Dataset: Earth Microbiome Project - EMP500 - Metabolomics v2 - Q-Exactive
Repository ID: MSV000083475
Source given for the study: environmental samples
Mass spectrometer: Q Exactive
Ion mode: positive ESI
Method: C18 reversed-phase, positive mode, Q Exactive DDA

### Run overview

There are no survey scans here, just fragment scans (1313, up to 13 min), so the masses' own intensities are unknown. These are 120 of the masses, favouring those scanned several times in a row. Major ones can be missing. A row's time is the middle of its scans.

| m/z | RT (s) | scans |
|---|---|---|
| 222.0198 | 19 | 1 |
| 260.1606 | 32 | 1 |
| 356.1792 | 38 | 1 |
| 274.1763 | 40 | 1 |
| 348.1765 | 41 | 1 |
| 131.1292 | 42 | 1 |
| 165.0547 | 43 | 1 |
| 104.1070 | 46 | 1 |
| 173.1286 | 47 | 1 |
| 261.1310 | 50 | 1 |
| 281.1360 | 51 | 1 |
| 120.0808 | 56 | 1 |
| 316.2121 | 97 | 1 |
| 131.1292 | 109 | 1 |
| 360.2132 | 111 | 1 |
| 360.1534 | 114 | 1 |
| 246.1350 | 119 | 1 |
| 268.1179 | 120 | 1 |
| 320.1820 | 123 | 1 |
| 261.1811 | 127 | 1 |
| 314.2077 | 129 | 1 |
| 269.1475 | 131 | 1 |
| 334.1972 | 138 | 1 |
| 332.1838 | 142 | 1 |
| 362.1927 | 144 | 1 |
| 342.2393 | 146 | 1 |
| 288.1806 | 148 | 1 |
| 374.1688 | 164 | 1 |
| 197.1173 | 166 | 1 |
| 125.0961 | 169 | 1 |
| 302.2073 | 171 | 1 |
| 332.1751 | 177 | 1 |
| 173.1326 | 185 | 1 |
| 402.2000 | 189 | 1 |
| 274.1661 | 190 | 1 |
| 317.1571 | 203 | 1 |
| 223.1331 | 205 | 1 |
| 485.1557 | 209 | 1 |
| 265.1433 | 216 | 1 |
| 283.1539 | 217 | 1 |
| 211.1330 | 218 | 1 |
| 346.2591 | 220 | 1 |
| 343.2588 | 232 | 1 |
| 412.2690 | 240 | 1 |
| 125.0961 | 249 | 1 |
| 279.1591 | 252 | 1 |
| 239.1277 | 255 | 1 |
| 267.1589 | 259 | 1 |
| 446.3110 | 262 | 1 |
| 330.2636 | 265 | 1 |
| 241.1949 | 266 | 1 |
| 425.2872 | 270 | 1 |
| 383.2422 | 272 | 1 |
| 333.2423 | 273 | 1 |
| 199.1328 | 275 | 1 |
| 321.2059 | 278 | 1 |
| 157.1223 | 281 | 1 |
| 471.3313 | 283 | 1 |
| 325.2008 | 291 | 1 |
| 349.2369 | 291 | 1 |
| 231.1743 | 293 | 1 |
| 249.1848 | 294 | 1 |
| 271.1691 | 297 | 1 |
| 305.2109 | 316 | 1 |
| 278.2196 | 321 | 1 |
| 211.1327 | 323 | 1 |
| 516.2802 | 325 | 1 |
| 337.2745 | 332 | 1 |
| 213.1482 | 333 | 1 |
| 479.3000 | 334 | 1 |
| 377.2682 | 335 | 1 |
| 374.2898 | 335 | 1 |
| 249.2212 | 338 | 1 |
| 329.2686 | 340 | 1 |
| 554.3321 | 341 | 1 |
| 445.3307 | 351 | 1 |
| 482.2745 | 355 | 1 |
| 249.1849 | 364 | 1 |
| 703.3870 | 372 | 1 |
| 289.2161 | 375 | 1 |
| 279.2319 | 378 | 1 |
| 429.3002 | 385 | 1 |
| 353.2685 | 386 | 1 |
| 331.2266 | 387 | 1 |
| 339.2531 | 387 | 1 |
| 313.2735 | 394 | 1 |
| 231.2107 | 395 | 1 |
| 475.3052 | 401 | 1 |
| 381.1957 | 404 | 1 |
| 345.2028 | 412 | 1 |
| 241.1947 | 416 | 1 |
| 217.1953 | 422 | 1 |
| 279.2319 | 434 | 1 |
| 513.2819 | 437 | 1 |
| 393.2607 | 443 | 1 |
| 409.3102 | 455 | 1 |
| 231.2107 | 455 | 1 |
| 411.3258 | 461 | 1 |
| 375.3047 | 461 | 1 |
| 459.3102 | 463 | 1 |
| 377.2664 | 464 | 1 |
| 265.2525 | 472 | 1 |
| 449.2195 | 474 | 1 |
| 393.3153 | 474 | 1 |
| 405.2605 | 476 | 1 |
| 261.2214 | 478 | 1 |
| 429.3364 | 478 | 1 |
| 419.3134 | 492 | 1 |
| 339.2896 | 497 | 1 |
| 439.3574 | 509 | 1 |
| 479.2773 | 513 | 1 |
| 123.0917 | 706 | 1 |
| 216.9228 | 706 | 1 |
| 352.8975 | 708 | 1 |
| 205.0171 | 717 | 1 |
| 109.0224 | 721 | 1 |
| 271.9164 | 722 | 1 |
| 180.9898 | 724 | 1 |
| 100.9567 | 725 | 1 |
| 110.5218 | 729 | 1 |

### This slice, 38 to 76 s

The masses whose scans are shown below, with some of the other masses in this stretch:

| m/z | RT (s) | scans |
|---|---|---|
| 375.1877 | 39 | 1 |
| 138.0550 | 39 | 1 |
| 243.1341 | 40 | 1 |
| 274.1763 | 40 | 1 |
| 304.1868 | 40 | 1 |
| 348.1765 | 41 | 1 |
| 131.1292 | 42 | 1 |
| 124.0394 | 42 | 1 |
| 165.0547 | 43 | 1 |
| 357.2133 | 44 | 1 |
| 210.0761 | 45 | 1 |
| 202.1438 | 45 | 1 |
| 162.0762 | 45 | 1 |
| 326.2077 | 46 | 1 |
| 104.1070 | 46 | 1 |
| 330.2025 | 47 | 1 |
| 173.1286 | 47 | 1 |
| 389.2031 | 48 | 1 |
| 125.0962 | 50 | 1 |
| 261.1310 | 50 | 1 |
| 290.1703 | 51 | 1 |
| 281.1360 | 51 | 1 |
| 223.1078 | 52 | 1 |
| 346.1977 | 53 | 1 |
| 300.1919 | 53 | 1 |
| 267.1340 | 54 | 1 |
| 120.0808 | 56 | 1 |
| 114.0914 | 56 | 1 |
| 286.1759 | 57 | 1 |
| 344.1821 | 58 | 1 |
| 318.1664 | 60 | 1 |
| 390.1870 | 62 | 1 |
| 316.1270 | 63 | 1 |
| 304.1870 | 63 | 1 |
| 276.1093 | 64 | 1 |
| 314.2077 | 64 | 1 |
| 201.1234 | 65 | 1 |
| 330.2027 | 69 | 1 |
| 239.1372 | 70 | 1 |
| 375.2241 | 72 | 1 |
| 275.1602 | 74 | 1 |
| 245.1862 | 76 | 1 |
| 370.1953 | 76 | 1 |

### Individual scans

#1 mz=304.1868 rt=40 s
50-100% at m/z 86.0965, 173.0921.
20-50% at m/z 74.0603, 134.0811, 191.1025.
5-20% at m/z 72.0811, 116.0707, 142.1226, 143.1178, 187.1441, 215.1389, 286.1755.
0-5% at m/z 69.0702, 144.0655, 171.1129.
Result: C13H26N3O5+; most likely C13H25N3O5 as [M+H]+. No structure assigned.
Possible structures for C13H25N3O5 [M+H]+ (probability): 45% Ile-Thr-Ala, CCC(C)C(N)C(=O)NC(C(=O)NC(C)C(=O)O)C(C)O | 6% Leu-Thr-Ala, CC(C)CC(N)C(=O)NC(C(=O)NC(C)C(=O)O)C(C)O | 49% something else
Peaks: m/z 69.0702 C5H9+ | m/z 72.0811 C4H10N+ | m/z 74.0603 C3H8NO+ | m/z 86.0965 C5H12N+ | m/z 116.0707 C5H10NO2+ (loss of C8H16N2O3) | m/z 134.0811 C5H12NO3+ (loss of C8H14N2O2) | m/z 142.1226 C8H16NO+ (loss of C5H10N2O4) | m/z 143.1178 C7H15N2O+ (loss of C6H11NO4) | m/z 171.1129 C8H15N2O2+ (loss of C5H11NO3) | m/z 173.0921 C7H13N2O3+ (loss of C6H13NO2) | m/z 187.1441 C9H19N2O2+ (loss of C4H7NO3) | m/z 191.1025 C7H15N2O4+ (loss of C6H11NO) | m/z 215.1389 C10H19N2O3+ (loss of C3H7NO2) | m/z 286.1755 C13H24N3O4+ (loss of H2O)

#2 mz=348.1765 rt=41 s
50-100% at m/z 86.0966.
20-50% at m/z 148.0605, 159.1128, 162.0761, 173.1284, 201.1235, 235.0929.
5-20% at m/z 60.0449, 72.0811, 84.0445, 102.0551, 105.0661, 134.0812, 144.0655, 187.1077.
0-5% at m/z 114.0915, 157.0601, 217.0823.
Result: C14H26N3O7+; most likely C14H25N3O7 as [M+H]+. No structure assigned. Class: Polypeptides.
Possible structures for C14H25N3O7 [M+H]+ (probability): 10% Ile-Ser-Glu, CCC(C)C(N)C(=O)NC(CO)C(=O)NC(CCC(=O)O)C(=O)O | 6% Leu-Ser-Glu, CC(C)CC(N)C(=O)NC(CO)C(=O)NC(CCC(=O)O)C(=O)O | 84% something else
Peaks: m/z 60.0449 C2H6NO+ | m/z 72.0811 C4H10N+ | m/z 84.0445 C4H6NO+ | m/z 86.0966 C5H12N+ | m/z 102.0551 C4H8NO2+ | m/z 105.0661 C3H9N2O2+ | m/z 114.0915 C6H12NO+ | m/z 134.0812 C5H12NO3+ | m/z 144.0655 C6H10NO3+ | m/z 148.0605 C5H10NO4+ | m/z 159.1128 C7H15N2O2+ (loss of C7H11NO5) | m/z 162.0761 C6H12NO4+ (loss of C8H14N2O3) | m/z 173.1284 C8H17N2O2+ (loss of C6H9NO5) | m/z 187.1077 C8H15N2O3+ (loss of C6H11NO4) | m/z 201.1235 C9H17N2O3+ (loss of C5H9NO4) | m/z 235.0929 C8H15N2O6+ (loss of C6H11NO)

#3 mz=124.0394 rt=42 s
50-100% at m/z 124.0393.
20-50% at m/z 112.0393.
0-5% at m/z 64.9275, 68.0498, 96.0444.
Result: Composition C6H6NO2+; not identified further.
Possible structures for C6H5NO2 [M+H]+ (probability): 10% 5-hydroxypyridine-2-carbaldehyde, O=Cc1ccc(O)cn1 | 4% 3-hydroxypyridine-2-carbaldehyde, O=Cc1ncccc1O | 4% 4-oxo-1H-pyridine-2-carbaldehyde, O=Cc1cc(=O)cc[nH]1 | 4% [1,3]dioxolo[4,5-b]pyridine, c1cnc2c(c1)OCO2 | 78% something else
Peaks: m/z 96.0444 C5H6NO+ (loss of CO) | m/z 124.0393 precursor

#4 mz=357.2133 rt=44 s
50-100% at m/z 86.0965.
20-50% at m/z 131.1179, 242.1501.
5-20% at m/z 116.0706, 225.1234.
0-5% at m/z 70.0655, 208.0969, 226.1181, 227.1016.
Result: C16H29N4O5+; most likely C16H28N4O5 as [M+H]+. No structure assigned.
Possible structures for C16H28N4O5 [M+H]+ (probability): 29% Ile-Gln-Pro, CCC(C)C(N)C(=O)NC(CCC(N)=O)C(=O)N1CCCC1C(=O)O | 6% Leu-Gln-Pro, CC(C)CC(N)C(=O)NC(CCC(N)=O)C(=O)N1CCCC1C(=O)O | 65% something else
Peaks: m/z 86.0965 C5H12N+ | m/z 116.0706 C5H10NO2+ | m/z 131.1179 C6H15N2O+ | m/z 208.0969 C11H14NO3+ (loss of C5H15N3O2) | m/z 225.1234 C11H17N2O3+ (loss of C5H12N2O2) | m/z 242.1501 C11H20N3O3+ (loss of C5H9NO2)

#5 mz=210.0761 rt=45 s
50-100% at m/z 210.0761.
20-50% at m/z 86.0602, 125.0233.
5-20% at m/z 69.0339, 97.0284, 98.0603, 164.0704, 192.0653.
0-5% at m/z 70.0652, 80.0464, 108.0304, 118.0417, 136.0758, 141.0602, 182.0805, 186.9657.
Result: C10H12NO4+; most likely C10H11NO4 as [M+H]+. No structure assigned.
Possible structures for C10H11NO4 [M+H]+ (probability): 17% O=C1CCCN1Cc1cc(=O)c(O)co1 (in silico) | 83% something else
Peaks: m/z 69.0339 C4H5O+ (loss of C6H7NO3) | m/z 70.0652 C4H8N+ (loss of C6H4O4) | m/z 86.0602 C4H8NO+ (loss of C6H4O3) | m/z 97.0284 C5H5O2+ (loss of C5H7NO2) | m/z 98.0603 C5H8NO+ (loss of C5H4O3) | m/z 125.0233 C6H5O3+ (loss of C4H7NO) | m/z 136.0758 C8H10NO+ (loss of C2H2O3) | m/z 164.0704 C9H10NO2+ (loss of CH2O2) | m/z 182.0805 C9H12NO3+ (loss of CO) | m/z 192.0653 C10H10NO3+ (loss of H2O) | m/z 210.0761 precursor

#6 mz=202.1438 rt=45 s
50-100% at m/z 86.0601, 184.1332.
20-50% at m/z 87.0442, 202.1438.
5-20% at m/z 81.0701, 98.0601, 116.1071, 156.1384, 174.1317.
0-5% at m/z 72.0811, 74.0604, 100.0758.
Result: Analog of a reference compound (CCCCCCNCCCC(=O)O); mass difference +13.9793, +O -H2. So [M+H]+ of C10H19NO3. Most simply CH2 oxidized to a carbonyl, position undetermined. The formula is firmer than the structure.
Peaks: m/z 86.0601 C4H8NO+ (loss of C6H12O2) | m/z 87.0442 C4H7O2+ (loss of C6H13NO) | m/z 100.0758 C5H10NO+ (loss of C5H10O2) | m/z 116.1071 C6H14NO+ (loss of C4H6O2) | m/z 156.1384 C9H18NO+ (loss of CH2O2) | m/z 184.1332 C10H18NO2+ (loss of H2O) | m/z 202.1438 precursor

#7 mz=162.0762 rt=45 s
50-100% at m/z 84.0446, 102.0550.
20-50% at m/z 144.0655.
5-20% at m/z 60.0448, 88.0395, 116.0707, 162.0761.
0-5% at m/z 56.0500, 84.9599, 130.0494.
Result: Composition C6H12NO4+; not identified further. Class: Carboxylic acids and derivatives.
Peaks: m/z 56.0500 C3H6N+ (loss of C3H6O4) | m/z 60.0448 C2H6NO+ (loss of C4H6O3) | m/z 84.0446 C4H6NO+ (loss of C2H6O3) | m/z 88.0395 C3H6NO2+ (loss of C3H6O2) | m/z 102.0550 C4H8NO2+ (loss of C2H4O2) | m/z 116.0707 C5H10NO2+ (loss of CH2O2) | m/z 144.0655 C6H10NO3+ (loss of H2O) | m/z 162.0761 precursor

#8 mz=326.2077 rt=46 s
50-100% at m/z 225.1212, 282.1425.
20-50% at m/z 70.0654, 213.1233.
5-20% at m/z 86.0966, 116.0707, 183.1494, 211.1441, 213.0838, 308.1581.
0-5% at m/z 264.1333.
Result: Tentative composition C16H28N3O4+.

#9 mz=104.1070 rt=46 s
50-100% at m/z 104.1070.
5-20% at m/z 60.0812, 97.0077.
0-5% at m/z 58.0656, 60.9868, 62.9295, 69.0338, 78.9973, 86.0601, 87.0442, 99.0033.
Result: [M]+ of C5H14NO; probably Choline, C[N+](C)(C)CCO or a near isomer. Class: Organonitrogen compounds.
Possible structures for C5H14NO [M]+ (probability): 47% Choline, C[N+](C)(C)CCO | 53% something else
Peaks: m/z 58.0656 C3H8N+ (loss of C2H6O) | m/z 60.0812 C3H10N+ (loss of C2H4O) | m/z 104.1070 precursor

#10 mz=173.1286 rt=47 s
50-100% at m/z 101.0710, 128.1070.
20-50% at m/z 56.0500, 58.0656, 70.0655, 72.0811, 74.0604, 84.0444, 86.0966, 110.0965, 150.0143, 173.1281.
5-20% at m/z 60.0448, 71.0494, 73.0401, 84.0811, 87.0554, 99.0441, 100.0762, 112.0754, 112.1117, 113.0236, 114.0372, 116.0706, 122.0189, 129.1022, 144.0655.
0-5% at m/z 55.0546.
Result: Composition C8H17N2O2+; not identified further.
Peaks: m/z 55.0546 C4H7+ (loss of C4H10N2O2) | m/z 56.0500 C3H6N+ (loss of C5H11NO2) | m/z 58.0656 C3H8N+ (loss of C5H9NO2) | m/z 60.0448 C2H6NO+ (loss of C6H11NO) | m/z 70.0655 C4H8N+ (loss of C4H9NO2) | m/z 71.0494 C4H7O+ (loss of C4H10N2O) | m/z 72.0811 C4H10N+ (loss of C4H7NO2) | m/z 73.0401 C2H5N2O+ (loss of C6H12O) | m/z 74.0604 C3H8NO+ (loss of C5H9NO) | m/z 84.0444 C4H6NO+ (loss of C4H11NO) | m/z 84.0811 C5H10N+ (loss of C3H7NO2) | m/z 86.0966 C5H12N+ (loss of C3H5NO2) | m/z 87.0554 C3H7N2O+ (loss of C5H10O) | m/z 99.0441 C5H7O2+ (loss of C3H10N2) | m/z 100.0762 C5H10NO+ (loss of C3H7NO) | m/z 101.0710 C4H9N2O+ (loss of C4H8O) | m/z 110.0965 C7H12N+ (loss of CH5NO2) | m/z 112.0754 C6H10NO+ (loss of C2H7NO) | m/z 112.1117 C7H14N+ (loss of CH3NO2) | m/z 116.0706 C5H10NO2+ (loss of C3H7N) | m/z 128.1070 C7H14NO+ (loss of CH3NO) | m/z 129.1022 C6H13N2O+ (loss of C2H4O) | m/z 173.1281 precursor

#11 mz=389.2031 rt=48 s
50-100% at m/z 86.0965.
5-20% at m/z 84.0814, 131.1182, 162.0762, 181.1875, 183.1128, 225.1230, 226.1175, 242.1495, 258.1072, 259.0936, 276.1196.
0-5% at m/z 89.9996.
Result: C16H29N4O7+; most likely C16H28N4O7 as [M+H]+. No structure assigned.
Possible structures for C16H28N4O7 [M+H]+ (probability): 17% Ile-Gln-Glu, CCC(C)C(N)C(=O)NC(CCC(N)=O)C(=O)NC(CCC(=O)O)C(=O)O | 11% Leu-Gln-Glu, CC(C)CC(N)C(=O)NC(CCC(N)=O)C(=O)NC(CCC(=O)O)C(=O)O | 72% something else
Peaks: m/z 84.0814 C5H10N+ | m/z 86.0965 C5H12N+ | m/z 131.1182 C6H15N2O+ | m/z 162.0762 C6H12NO4+ | m/z 183.1128 C9H15N2O2+ | m/z 225.1230 C11H17N2O3+ (loss of C5H12N2O4) | m/z 242.1495 C11H20N3O3+ (loss of C5H9NO4) | m/z 276.1196 C10H18N3O6+ (loss of C6H11NO)

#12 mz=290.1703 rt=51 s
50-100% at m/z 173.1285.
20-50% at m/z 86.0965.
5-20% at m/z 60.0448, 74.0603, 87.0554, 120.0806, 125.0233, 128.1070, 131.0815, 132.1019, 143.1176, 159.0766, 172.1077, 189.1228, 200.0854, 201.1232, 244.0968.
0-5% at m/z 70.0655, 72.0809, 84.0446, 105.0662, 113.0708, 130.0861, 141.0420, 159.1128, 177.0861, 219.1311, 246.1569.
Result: C12H24N3O5+; most likely C12H23N3O5 as [M+H]+. No structure assigned.
Peaks: m/z 60.0448 C2H6NO+ | m/z 74.0603 C3H8NO+ | m/z 84.0446 C4H6NO+ | m/z 86.0965 C5H12N+ | m/z 87.0554 C3H7N2O+ | m/z 120.0806 C8H10N+ | m/z 125.0233 C6H5O3+ | m/z 128.1070 C7H14NO+ (loss of C5H10N2O4) | m/z 131.0815 C5H11N2O2+ (loss of C7H13NO3) | m/z 132.1019 C6H14NO2+ (loss of C6H10N2O3) | m/z 143.1176 C7H15N2O+ (loss of C5H9NO4) | m/z 159.0766 C6H11N2O3+ (loss of C6H13NO2) | m/z 159.1128 C7H15N2O2+ (loss of C5H9NO3) | m/z 172.1077 C7H14N3O2+ (loss of C5H10O3) | m/z 173.1285 C8H17N2O2+ (loss of C4H7NO3) | m/z 189.1228 C8H17N2O3+ (loss of C4H7NO2) | m/z 201.1232 C9H17N2O3+ (loss of C3H7NO2)

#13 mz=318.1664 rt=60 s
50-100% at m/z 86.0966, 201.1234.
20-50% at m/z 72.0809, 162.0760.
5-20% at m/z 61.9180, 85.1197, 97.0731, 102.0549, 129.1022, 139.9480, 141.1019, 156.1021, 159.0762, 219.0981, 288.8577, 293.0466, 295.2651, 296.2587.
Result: Low-mass fragments fit 162.0760 C6H12NO4+, 159.0762 C6H11N2O3+, 156.1021 C8H14NO2+, 141.1019 C7H13N2O+, 129.1022 C6H13N2O+, 102.0549 C4H8NO2+, 86.0966 C5H12N+, 72.0809 C4H10N+. Commonly read as 86.0966 (leucine or isoleucine immonium), though other structures fit. Ranked ion formulas (unconfirmed): C13H24N3O6+, score 0.10.

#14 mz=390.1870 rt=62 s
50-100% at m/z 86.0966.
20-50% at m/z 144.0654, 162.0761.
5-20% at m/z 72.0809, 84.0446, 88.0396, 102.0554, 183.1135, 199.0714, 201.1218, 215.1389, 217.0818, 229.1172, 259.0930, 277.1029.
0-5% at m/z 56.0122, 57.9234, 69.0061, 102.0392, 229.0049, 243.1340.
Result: C16H28N3O8+; most likely C16H27N3O8 as [M+H]+. No structure assigned.
Peaks: m/z 72.0809 C4H10N+ | m/z 84.0446 C4H6NO+ | m/z 86.0966 C5H12N+ | m/z 88.0396 C3H6NO2+ | m/z 102.0554 C4H8NO2+ | m/z 144.0654 C6H10NO3+ | m/z 162.0761 C6H12NO4+ | m/z 183.1135 C9H15N2O2+ | m/z 199.0714 C8H11N2O4+ (loss of C8H17NO4) | m/z 215.1389 C10H19N2O3+ (loss of C6H9NO5) | m/z 217.0818 C8H13N2O5+ (loss of C8H15NO3) | m/z 243.1340 C11H19N2O4+ (loss of C5H9NO4) | m/z 259.0930 C10H15N2O6+ (loss of C6H13NO2) | m/z 277.1029 C10H17N2O7+ (loss of C6H11NO)

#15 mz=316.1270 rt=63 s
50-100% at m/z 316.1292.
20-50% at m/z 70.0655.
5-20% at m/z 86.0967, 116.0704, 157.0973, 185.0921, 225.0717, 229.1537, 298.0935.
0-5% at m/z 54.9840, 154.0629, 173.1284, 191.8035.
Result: Low-mass fragments fit 173.1284 C8H17N2O2+, 157.0973 C7H13N2O2+, 116.0704 C5H10NO2+, 86.0967 C5H12N+, 70.0655 C4H8N+. Commonly read as 86.0967 (leucine or isoleucine immonium), 70.0655 (proline immonium), though other structures fit.

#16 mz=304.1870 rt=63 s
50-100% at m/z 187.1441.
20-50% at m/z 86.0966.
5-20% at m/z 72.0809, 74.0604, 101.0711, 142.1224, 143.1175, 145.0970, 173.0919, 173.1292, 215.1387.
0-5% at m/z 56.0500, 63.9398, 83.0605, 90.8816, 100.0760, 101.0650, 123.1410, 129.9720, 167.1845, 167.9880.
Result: C13H26N3O5+; most likely C13H25N3O5 as [M+H]+. No structure assigned. Class: Polypeptides.
Possible structures for C13H25N3O5 [M+H]+ (probability): 29% Thr-Leu-Ala, CC(C)CC(NC(=O)C(N)C(C)O)C(=O)NC(C)C(=O)O | 12% Thr-Ile-Ala, CCC(C)C(NC(=O)C(N)C(C)O)C(=O)NC(C)C(=O)O | 59% something else
Peaks: m/z 72.0809 C4H10N+ | m/z 74.0604 C3H8NO+ | m/z 83.0605 C4H7N2+ | m/z 86.0966 C5H12N+ | m/z 101.0711 C4H9N2O+ | m/z 142.1224 C8H16NO+ (loss of C5H10N2O4) | m/z 143.1175 C7H15N2O+ (loss of C6H11NO4) | m/z 145.0970 C6H13N2O2+ (loss of C7H13NO3) | m/z 173.0919 C7H13N2O3+ (loss of C6H13NO2) | m/z 173.1292 C8H17N2O2+ (loss of C5H9NO3) | m/z 187.1441 C9H19N2O2+ (loss of C4H7NO3) | m/z 215.1387 C10H19N2O3+ (loss of C3H7NO2)

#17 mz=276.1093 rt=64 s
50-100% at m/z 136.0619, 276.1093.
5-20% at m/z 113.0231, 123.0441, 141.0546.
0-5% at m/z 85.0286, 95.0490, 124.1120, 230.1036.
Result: C12H14N5O3+; most likely C12H13N5O3 as [M+H]+. No structure assigned.
Possible structures for C12H13N5O3 [M+H]+ (probability): 17% C#CC1(CO)OC(n2cnc3c(N)ncnc32)CC1O | 17% 5-(6-aminopurin-9-yl)-2-(2H-oxet-2-yl)oxolan-3-ol, Nc1ncnc2c1ncn2C1CC(O)C(C2C=CO2)O1 | 66% something else
Peaks: m/z 113.0231 C5H5O3+ (loss of C7H9N5) | m/z 123.0441 C7H7O2+ (loss of C5H7N5O) | m/z 136.0619 C5H6N5+ (loss of C7H8O3) | m/z 141.0546 C7H9O3+ (loss of C5H5N5) | m/z 230.1036 C11H12N5O+ (loss of CH2O2) | m/z 276.1093 precursor

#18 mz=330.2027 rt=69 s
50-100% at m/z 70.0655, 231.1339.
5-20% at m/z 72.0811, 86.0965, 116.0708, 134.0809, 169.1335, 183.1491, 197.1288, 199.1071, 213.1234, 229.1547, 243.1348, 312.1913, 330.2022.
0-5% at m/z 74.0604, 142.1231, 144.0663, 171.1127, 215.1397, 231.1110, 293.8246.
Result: C15H28N3O5+; most likely C15H27N3O5 as [M+H]+. No structure assigned.
Peaks: m/z 70.0655 C4H8N+ | m/z 72.0811 C4H10N+ | m/z 74.0604 C3H8NO+ | m/z 86.0965 C5H12N+ | m/z 116.0708 C5H10NO2+ | m/z 134.0809 C5H12NO3+ (loss of C10H16N2O2) | m/z 169.1335 C9H17N2O+ (loss of C6H11NO4) | m/z 183.1491 C10H19N2O+ (loss of C5H9NO4) | m/z 197.1288 C10H17N2O2+ (loss of C5H11NO3) | m/z 199.1071 C9H15N2O3+ (loss of C6H13NO2) | m/z 213.1234 C10H17N2O3+ (loss of C5H11NO2) | m/z 229.1547 C11H21N2O3+ (loss of C4H7NO2) | m/z 231.1339 C10H19N2O4+ (loss of C5H9NO) | m/z 243.1348 C11H19N2O4+ (loss of C4H9NO) | m/z 312.1913 C15H26N3O4+ (loss of H2O) | m/z 330.2022 precursor

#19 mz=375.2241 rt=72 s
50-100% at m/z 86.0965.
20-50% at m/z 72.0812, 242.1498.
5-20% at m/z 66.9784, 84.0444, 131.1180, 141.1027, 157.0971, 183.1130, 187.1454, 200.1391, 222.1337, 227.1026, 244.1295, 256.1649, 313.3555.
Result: C16H31N4O6+; most likely C16H30N4O6 as [M+H]+. No structure assigned. This scan alone may not settle the call.
Peaks: m/z 72.0812 C4H10N+ | m/z 84.0444 C4H6NO+ | m/z 86.0965 C5H12N+ | m/z 131.1180 C6H15N2O+ | m/z 141.1027 C7H13N2O+ | m/z 157.0971 C7H13N2O2+ | m/z 183.1130 C9H15N2O2+ (loss of C7H16N2O4) | m/z 200.1391 C9H18N3O2+ (loss of C7H13NO4) | m/z 222.1337 C9H20NO5+ (loss of C7H11N3O) | m/z 227.1026 C10H15N2O4+ (loss of C6H16N2O2) | m/z 242.1498 C11H20N3O3+ (loss of C5H11NO3) | m/z 244.1295 C10H18N3O4+ (loss of C6H13NO2) | m/z 256.1649 C12H22N3O3+ (loss of C4H9NO3)

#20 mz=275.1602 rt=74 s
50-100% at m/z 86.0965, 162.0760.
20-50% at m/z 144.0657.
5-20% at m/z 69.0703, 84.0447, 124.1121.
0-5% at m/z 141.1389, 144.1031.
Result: C12H23N2O5+; most likely C12H22N2O5 as [M+H]+. No structure assigned. Class: Carboxylic acids and derivatives.
Possible structures for C12H22N2O5 [M+H]+ (probability): 11% COC(=O)C(CCC(=O)O)NC(=O)C(N)CC(C)C (in silico) | 89% something else
Peaks: m/z 69.0703 C5H9+ | m/z 84.0447 C4H6NO+ (loss of C8H17NO4) | m/z 86.0965 C5H12N+ (loss of C7H11NO5) | m/z 124.1121 C8H14N+ (loss of C4H9NO5) | m/z 141.1389 C8H17N2+ (loss of C4H6O5) | m/z 144.0657 C6H10NO3+ (loss of C6H13NO2) | m/z 162.0760 C6H12NO4+ (loss of C6H11NO)

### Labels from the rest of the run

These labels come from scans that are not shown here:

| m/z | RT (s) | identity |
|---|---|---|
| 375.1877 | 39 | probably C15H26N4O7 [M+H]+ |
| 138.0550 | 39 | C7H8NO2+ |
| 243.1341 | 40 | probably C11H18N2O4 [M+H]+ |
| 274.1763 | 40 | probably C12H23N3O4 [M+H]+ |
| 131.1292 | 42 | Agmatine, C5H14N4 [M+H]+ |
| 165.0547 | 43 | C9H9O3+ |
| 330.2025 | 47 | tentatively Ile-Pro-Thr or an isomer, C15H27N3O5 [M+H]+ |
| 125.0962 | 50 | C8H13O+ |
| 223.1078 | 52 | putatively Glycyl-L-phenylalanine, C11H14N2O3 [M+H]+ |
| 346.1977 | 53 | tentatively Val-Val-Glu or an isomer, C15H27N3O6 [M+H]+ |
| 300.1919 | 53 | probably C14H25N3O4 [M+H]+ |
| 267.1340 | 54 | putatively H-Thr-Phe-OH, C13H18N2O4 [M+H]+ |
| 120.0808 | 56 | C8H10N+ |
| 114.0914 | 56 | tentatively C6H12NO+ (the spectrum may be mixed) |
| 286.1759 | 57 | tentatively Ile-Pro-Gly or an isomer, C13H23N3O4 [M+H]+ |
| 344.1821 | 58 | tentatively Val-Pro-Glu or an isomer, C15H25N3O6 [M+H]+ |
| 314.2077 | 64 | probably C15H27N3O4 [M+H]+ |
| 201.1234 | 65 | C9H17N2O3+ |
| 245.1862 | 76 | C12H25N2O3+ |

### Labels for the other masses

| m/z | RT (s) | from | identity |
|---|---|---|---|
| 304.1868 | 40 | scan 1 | probably C13H25N3O5 [M+H]+ |
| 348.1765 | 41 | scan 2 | probably C14H25N3O7 [M+H]+ |
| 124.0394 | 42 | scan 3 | C6H6NO2+ |
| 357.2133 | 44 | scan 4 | probably C16H28N4O5 [M+H]+ |
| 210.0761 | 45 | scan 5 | probably C10H11NO4 [M+H]+ |
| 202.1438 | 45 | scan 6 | probably C10H19NO3 [M+H]+ |
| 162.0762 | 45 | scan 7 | C6H12NO4+ |
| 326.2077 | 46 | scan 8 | tentatively C16H28N3O4+ |
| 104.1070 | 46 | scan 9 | likely Choline or an isomer, C5H14NO [M]+ |
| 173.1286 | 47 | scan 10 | C8H17N2O2+ |
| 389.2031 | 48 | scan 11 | probably C16H28N4O7 [M+H]+ |
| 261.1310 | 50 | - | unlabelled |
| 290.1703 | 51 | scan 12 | probably C12H23N3O5 [M+H]+ |
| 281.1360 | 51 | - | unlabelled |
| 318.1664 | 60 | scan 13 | unlabelled |
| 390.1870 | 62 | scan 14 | probably C16H27N3O8 [M+H]+ |
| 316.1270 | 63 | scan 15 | unlabelled |
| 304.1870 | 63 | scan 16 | probably C13H25N3O5 [M+H]+ |
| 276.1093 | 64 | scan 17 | probably C12H13N5O3 [M+H]+ |
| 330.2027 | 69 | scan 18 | probably C15H27N3O5 [M+H]+ |
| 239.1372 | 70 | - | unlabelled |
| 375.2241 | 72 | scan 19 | probably C16H30N4O6 [M+H]+ |
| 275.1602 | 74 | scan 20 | probably C12H22N2O5 [M+H]+ |
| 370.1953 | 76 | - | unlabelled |